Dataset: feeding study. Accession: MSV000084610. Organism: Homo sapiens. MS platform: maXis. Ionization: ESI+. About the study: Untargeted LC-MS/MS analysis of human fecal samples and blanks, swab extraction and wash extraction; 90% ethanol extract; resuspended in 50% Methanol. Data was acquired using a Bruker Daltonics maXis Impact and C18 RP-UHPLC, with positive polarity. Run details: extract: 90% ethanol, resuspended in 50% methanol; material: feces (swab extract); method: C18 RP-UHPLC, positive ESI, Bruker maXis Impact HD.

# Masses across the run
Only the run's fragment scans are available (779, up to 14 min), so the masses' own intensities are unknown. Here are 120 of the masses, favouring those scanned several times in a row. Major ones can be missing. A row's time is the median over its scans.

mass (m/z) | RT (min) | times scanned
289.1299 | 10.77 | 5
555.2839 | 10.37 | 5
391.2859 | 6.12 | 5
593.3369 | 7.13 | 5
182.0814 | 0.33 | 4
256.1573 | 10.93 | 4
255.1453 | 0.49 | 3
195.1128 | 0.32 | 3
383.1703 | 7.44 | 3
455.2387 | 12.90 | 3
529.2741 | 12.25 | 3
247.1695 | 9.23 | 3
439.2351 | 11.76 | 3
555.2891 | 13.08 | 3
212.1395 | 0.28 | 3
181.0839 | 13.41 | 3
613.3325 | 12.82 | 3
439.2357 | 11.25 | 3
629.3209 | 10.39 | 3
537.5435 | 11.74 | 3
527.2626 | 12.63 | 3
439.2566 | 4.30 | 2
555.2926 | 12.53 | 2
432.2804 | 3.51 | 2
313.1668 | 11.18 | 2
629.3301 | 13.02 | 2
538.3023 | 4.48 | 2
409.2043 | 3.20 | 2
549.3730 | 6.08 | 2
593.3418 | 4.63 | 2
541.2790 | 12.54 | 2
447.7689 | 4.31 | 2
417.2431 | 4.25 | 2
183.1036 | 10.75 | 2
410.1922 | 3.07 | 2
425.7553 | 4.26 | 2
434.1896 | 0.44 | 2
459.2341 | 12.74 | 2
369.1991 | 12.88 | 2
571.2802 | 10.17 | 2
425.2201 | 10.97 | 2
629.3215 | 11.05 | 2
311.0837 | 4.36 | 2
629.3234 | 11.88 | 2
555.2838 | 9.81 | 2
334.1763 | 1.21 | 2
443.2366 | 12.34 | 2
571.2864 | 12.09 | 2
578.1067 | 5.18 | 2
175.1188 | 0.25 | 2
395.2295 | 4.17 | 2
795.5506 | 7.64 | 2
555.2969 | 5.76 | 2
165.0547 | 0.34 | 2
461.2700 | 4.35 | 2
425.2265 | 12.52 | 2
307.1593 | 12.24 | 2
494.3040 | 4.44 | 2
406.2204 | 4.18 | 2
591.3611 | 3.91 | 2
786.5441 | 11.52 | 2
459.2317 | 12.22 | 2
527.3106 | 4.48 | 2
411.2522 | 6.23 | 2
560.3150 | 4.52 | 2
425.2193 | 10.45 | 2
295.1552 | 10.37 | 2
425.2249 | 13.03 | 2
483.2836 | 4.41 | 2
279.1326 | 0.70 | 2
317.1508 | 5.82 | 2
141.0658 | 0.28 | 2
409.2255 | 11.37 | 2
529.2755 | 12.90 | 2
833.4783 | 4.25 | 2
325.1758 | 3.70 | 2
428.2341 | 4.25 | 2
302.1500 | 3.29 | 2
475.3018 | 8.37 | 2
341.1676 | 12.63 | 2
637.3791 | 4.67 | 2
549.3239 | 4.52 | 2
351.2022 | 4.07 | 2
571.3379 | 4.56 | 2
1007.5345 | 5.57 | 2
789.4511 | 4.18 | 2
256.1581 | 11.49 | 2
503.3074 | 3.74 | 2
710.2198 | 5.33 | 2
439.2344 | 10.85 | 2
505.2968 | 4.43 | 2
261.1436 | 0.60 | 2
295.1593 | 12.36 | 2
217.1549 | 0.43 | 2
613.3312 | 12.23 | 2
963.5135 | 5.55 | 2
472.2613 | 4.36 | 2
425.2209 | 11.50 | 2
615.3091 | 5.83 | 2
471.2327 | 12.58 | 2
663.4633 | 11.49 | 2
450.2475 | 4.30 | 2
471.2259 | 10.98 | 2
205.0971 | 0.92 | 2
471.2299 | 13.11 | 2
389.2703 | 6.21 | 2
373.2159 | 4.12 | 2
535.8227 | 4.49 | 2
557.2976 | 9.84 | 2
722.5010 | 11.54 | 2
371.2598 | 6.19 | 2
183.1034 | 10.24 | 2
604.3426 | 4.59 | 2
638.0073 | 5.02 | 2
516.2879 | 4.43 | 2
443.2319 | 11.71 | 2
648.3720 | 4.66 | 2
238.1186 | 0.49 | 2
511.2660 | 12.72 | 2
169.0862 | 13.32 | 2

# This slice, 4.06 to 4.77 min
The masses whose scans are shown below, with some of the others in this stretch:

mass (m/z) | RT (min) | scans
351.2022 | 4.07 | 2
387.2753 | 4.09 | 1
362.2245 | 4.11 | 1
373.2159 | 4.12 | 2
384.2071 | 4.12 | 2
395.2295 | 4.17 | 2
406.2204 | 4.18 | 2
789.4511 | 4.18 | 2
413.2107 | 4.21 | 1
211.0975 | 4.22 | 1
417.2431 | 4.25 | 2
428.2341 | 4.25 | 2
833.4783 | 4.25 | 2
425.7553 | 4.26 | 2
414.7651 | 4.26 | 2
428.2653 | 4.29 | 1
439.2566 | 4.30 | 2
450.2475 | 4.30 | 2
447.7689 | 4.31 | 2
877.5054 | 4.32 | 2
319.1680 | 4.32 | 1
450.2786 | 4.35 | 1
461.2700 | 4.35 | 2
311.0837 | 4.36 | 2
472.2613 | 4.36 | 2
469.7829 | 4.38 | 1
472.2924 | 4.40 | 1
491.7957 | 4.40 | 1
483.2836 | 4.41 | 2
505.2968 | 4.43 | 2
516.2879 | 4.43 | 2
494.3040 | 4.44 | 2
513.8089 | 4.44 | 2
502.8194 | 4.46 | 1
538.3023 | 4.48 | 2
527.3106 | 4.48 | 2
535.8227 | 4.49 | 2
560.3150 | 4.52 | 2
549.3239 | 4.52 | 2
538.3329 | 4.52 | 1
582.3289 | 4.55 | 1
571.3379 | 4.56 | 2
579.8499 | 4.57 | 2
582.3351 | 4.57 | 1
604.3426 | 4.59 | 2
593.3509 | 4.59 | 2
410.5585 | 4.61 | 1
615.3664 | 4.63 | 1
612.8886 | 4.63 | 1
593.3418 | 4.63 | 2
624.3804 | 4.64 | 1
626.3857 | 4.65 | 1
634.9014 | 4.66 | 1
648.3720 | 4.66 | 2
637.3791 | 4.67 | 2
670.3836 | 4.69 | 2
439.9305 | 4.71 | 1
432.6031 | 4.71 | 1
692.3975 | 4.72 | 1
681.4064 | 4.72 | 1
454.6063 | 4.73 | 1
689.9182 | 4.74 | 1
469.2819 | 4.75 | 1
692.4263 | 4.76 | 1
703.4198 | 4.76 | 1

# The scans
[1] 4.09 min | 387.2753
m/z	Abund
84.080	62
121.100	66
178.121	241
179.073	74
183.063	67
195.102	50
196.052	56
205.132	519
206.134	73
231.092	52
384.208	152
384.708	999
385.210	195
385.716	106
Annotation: Ion formula C20H36N4NaO2+; adduct and structure open. A better scan would help confirm this. Much of the strong signal is not assigned to this ion.

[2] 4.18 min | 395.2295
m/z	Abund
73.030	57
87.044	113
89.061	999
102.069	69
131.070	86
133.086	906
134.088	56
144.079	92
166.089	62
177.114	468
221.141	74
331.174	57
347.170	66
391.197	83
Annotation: Likely magnesium adduct ion: MgC18H33N3O5+.

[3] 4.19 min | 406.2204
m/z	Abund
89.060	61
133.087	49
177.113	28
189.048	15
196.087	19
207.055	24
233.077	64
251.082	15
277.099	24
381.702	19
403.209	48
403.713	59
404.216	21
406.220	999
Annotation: Ion formula probably C22H32NO6+. Another ion of the same compound would help confirm this.

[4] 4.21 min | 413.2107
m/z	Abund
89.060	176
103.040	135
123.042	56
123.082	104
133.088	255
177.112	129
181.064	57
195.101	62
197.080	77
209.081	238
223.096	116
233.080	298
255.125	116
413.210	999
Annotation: Fragments with one fitting formula: 103.040 C4H7O3+, 89.060 C4H9O2+. No formula scored well. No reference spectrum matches.

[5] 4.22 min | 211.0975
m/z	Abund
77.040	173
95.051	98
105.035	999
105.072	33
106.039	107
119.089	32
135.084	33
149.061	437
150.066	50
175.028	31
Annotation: [M+H]+ of C11H14O4, probably 2-(2-Hydroxyethoxy)ethyl benzoate, O=C(OCCOCCO)c1ccccc1.
Possible structures for C11H14O4 [M+H]+ (probability):
  2-(2-Hydroxyethoxy)ethyl benzoate, O=C(OCCOCCO)c1ccccc1, p=74%
  other, p=26%
Fragment ions:
  77.040: C6H5+ phenyl
  95.051: C6H7O+
  105.035: C7H5O+ benzoyl
  149.061: C9H9O2+

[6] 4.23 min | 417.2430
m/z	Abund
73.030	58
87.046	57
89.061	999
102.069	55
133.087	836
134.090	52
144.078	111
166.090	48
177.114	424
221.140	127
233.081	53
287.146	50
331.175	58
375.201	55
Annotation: Likely magnesium adduct ion: MgC13H37N4O9+.

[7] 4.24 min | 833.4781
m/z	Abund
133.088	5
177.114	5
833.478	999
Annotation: Tentatively OCCOCCOCCOCCOCCOCCOCCOCCOCCOCCOCCOCCOCCOCCOCCOCCOCCOCCO (C36H74O19, [M+Na]+). Another ion of the same compound would help confirm this.
Fragment ions:
  133.088: C6H13O3+
  177.114: C8H17O4+
  833.478: C36H74NaO19+ (precursor)

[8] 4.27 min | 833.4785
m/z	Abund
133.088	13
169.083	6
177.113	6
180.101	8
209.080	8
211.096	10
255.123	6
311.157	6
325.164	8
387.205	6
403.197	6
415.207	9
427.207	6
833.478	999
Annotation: Tentatively OCCOCCOCCOCCOCCOCCOCCOCCOCCOCCOCCOCCOCCOCCOCCOCCOCCOCCO (C36H74O19, [M+Na]+). Another ion of the same compound would help confirm this.
Fragment ions:
  133.088: C6H13O3+
  169.083: C7H14NaO3+
  177.113: C8H17O4+
  387.205: C19H31O8+
  833.478: C36H74NaO19+ (precursor)

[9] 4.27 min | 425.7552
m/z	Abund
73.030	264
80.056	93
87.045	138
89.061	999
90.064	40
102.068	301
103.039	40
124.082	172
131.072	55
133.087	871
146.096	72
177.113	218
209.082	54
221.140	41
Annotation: Fragments with one fitting formula: 89.061 C4H9O2+, 87.045 C4H7O2+, 73.030 C3H5O2+. No formula scored well. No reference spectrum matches.

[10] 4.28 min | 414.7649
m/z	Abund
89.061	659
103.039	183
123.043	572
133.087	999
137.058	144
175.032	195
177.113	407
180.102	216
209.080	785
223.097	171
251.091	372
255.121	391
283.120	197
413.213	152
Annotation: Fragments with one fitting formula: 103.039 C4H7O3+, 89.061 C4H9O2+. No formula scored well. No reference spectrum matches.

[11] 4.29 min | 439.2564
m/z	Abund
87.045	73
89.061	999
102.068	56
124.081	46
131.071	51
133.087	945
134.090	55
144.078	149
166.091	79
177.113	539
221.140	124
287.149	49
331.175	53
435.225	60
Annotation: Fragments with one fitting formula: 89.061 C4H9O2+, 87.045 C4H7O2+. No formula scored well. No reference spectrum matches.

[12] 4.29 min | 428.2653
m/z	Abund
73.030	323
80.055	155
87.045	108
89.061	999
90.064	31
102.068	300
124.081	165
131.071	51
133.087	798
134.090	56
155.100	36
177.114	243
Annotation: Fragments with one fitting formula: 89.061 C4H9O2+, 87.045 C4H7O2+, 73.030 C3H5O2+. Candidate ion formulas, none certain: C22H38NO7+ 0.43. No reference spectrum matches.

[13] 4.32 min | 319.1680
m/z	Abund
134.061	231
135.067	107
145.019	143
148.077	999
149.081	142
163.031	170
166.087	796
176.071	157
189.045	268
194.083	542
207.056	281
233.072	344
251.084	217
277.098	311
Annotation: Ion C17H23N2O4+, likely [M+H]+ of C17H22N2O4; structure open. A better scan would help confirm this.
Fragment ions:
  134.061: C8H8NO+
  148.077: C9H10NO+
  166.087: C9H12NO2+
  176.071: C10H10NO2+
  194.083: C10H12NO3+

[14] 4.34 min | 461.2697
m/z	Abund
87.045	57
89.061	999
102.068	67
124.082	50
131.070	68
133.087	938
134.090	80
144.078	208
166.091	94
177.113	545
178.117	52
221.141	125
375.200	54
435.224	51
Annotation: Fragments with one fitting formula: 89.061 C4H9O2+, 87.045 C4H7O2+. No formula scored well. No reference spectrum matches.

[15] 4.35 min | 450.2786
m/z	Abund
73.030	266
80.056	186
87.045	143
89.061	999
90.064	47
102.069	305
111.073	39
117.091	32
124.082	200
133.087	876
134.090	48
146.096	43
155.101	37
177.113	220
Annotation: Fragments with one fitting formula: 89.061 C4H9O2+, 87.045 C4H7O2+, 73.030 C3H5O2+. No formula scored well. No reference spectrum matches.

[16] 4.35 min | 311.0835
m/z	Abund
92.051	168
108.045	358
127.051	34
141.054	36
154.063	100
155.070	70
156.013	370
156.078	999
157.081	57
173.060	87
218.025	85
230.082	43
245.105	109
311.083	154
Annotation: Ion formula C12H15N4O4S+; adduct and structure open.
Fragment ions:
  92.051: C6H6N+
  108.045: C6H6NO+
  154.063: C6H8N3O2+
  155.070: C8H11O3+
  156.013: C6H6NO2S+
  156.078: C6H10N3O2+
  218.025: C6H8N3O4S+
  245.105: C12H13N4O2+
  311.083: C12H15N4O4S+ (precursor)

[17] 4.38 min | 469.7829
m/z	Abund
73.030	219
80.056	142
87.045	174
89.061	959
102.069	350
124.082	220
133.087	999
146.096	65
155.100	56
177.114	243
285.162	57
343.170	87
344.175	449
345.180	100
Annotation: Fragments with one fitting formula: 89.061 C4H9O2+, 87.045 C4H7O2+, 73.030 C3H5O2+. No formula scored well. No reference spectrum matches.

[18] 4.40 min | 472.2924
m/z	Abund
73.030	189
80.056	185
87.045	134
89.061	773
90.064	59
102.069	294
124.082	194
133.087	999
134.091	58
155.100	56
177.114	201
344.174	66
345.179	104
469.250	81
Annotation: Fragments with one fitting formula: 89.061 C4H9O2+, 87.045 C4H7O2+, 73.030 C3H5O2+. Candidate ion formulas, none certain: C24H42NO8+ 0.38. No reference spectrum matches.

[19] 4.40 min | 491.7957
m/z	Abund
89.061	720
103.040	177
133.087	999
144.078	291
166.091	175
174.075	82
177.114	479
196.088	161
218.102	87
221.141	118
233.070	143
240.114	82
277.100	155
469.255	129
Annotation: Fragments with one fitting formula: 89.061 C4H9O2+. No formula scored well. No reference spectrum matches.

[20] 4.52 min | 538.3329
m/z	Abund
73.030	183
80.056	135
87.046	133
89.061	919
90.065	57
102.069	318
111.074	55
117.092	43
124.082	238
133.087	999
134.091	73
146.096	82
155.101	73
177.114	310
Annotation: Fragments with one fitting formula: 89.061 C4H9O2+, 87.046 C4H7O2+, 73.030 C3H5O2+. No formula scored well. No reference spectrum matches.

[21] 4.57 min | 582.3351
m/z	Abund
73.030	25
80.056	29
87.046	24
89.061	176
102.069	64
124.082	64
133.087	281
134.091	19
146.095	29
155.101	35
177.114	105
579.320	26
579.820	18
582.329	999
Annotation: Fragments with one fitting formula: 89.061 C4H9O2+, 87.046 C4H7O2+, 73.030 C3H5O2+. No formula scored well. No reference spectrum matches.

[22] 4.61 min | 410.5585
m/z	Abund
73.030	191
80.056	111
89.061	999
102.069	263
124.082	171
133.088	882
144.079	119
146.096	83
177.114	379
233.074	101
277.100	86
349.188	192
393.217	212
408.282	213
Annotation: Fragments with one fitting formula: 89.061 C4H9O2+, 73.030 C3H5O2+. No formula scored well. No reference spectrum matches.

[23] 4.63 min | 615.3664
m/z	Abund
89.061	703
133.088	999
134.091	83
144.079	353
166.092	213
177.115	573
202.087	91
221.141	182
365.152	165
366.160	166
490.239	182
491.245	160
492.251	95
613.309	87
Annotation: Fragments with one fitting formula: 89.061 C4H9O2+. No formula scored well. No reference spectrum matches.

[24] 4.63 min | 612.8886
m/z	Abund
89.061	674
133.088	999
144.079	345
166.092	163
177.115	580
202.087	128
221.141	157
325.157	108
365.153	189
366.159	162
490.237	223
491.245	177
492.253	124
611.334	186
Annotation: Fragments with one fitting formula: 89.061 C4H9O2+. No formula scored well. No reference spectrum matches.

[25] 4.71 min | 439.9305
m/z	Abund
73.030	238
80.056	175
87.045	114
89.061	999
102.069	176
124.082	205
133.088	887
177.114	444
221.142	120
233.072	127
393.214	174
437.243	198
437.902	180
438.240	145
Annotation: Fragments with one fitting formula: 89.061 C4H9O2+, 87.045 C4H7O2+, 73.030 C3H5O2+. No formula scored well. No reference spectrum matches.

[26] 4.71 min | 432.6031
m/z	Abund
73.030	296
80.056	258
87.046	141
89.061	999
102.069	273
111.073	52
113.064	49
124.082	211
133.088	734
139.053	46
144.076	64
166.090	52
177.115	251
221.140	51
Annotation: Fragments with one fitting formula: 89.061 C4H9O2+, 87.046 C4H7O2+, 73.030 C3H5O2+. No formula scored well. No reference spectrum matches.

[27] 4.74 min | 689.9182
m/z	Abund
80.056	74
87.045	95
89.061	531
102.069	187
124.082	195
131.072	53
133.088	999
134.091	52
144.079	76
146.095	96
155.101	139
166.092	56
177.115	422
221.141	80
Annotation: Fragments with one fitting formula: 89.061 C4H9O2+, 87.045 C4H7O2+. No formula scored well. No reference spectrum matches.

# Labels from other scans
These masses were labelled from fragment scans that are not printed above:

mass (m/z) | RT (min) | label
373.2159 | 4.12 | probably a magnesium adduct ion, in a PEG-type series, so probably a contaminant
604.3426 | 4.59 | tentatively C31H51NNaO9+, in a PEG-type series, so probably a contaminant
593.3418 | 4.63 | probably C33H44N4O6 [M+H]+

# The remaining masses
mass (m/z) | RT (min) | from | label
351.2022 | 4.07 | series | probably an ethoxylated polymer, in a series 44.026 Da apart in neutral mass
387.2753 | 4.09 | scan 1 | probably C20H36N4NaO2+ (the spectrum may be mixed)
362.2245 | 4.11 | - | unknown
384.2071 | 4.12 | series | probably an ethoxylated polymer, in a series 44.026 Da apart in neutral mass
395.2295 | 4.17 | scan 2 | probably a magnesium adduct ion, in a PEG-type series, so probably a contaminant
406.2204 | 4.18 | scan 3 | tentatively C22H32NO6+, in a PEG-type series, so probably a contaminant
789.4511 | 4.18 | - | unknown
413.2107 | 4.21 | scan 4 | unknown
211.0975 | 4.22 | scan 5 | likely 2-(2-Hydroxyethoxy)ethyl benzoate, C11H14O4 [M+H]+, usually a lab contaminant
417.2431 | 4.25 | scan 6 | probably a magnesium adduct ion, in a PEG-type series, so probably a contaminant
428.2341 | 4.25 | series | probably an ethoxylated polymer, in a series 44.026 Da apart in neutral mass
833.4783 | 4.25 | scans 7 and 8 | tentatively OCCOCCOCCOCCOCCOCCOCCOCCOCCOCCOCCOCCOCCOCCOCCOCCOCCOCCO, C36H74O19 [M+Na]+, usually a lab contaminant
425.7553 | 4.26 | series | probably an ethoxylated polymer, in a series 44.026 Da apart in neutral mass
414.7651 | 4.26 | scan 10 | unknown
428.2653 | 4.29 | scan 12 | unknown
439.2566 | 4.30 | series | probably an ethoxylated polymer, in a series 44.026 Da apart in neutral mass
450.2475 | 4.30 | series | probably an ethoxylated polymer, in a series 44.026 Da apart in neutral mass
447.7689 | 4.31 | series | probably an ethoxylated polymer, in a series 44.026 Da apart in neutral mass
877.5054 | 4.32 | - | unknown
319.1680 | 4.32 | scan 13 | probably C17H22N2O4 [M+H]+
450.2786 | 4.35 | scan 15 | unknown
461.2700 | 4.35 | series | probably an ethoxylated polymer, in a series 44.026 Da apart in neutral mass
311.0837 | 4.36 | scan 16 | C12H15N4O4S+
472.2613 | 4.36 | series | probably an ethoxylated polymer, in a series 44.026 Da apart in neutral mass
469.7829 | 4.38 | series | probably an ethoxylated polymer, in a series 44.026 Da apart in neutral mass
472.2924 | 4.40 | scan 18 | unknown
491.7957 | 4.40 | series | probably an ethoxylated polymer, in a series 44.026 Da apart in neutral mass
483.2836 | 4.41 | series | probably an ethoxylated polymer, in a series 44.026 Da apart in neutral mass
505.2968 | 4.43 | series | probably an ethoxylated polymer, in a series 44.026 Da apart in neutral mass
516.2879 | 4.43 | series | probably an ethoxylated polymer, in a series 44.026 Da apart in neutral mass
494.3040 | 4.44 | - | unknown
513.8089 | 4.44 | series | probably an ethoxylated polymer, in a series 44.026 Da apart in neutral mass
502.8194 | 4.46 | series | probably an ethoxylated polymer, in a series 44.026 Da apart in neutral mass
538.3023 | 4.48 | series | probably an ethoxylated polymer, in a series 44.026 Da apart in neutral mass
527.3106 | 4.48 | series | probably an ethoxylated polymer, in a series 44.026 Da apart in neutral mass
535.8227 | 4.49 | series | probably an ethoxylated polymer, in a series 44.026 Da apart in neutral mass
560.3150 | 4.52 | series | probably an ethoxylated polymer, in a series 44.026 Da apart in neutral mass
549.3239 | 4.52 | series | probably an ethoxylated polymer, in a series 44.026 Da apart in neutral mass
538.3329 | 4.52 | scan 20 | unknown
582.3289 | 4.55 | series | probably an ethoxylated polymer, in a series 44.026 Da apart in neutral mass
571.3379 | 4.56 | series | probably an ethoxylated polymer, in a series 44.026 Da apart in neutral mass
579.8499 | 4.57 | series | probably an ethoxylated polymer, in a series 44.026 Da apart in neutral mass
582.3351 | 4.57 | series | probably an ethoxylated polymer, in a series 44.026 Da apart in neutral mass
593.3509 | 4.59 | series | probably an ethoxylated polymer, in a series 44.026 Da apart in neutral mass
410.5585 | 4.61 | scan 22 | unknown
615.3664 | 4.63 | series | probably an ethoxylated polymer, in a series 44.026 Da apart in neutral mass
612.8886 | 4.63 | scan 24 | unknown
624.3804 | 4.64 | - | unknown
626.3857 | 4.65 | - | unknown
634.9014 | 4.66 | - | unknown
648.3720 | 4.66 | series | probably an ethoxylated polymer, in a series 44.026 Da apart in neutral mass
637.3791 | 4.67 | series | probably an ethoxylated polymer, in a series 44.026 Da apart in neutral mass
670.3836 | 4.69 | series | probably an ethoxylated polymer, in a series 44.026 Da apart in neutral mass
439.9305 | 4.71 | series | probably an ethoxylated polymer, in a series 44.026 Da apart in neutral mass
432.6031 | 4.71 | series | probably an ethoxylated polymer, in a series 44.026 Da apart in neutral mass
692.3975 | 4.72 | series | probably an ethoxylated polymer, in a series 44.026 Da apart in neutral mass
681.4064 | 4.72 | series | probably an ethoxylated polymer, in a series 44.026 Da apart in neutral mass
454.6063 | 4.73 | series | probably an ethoxylated polymer, in a series 44.026 Da apart in neutral mass
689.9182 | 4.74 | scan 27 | unknown
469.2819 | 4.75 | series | probably an ethoxylated polymer, in a series 44.026 Da apart in neutral mass
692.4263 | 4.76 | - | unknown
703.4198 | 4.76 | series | probably an ethoxylated polymer, in a series 44.026 Da apart in neutral mass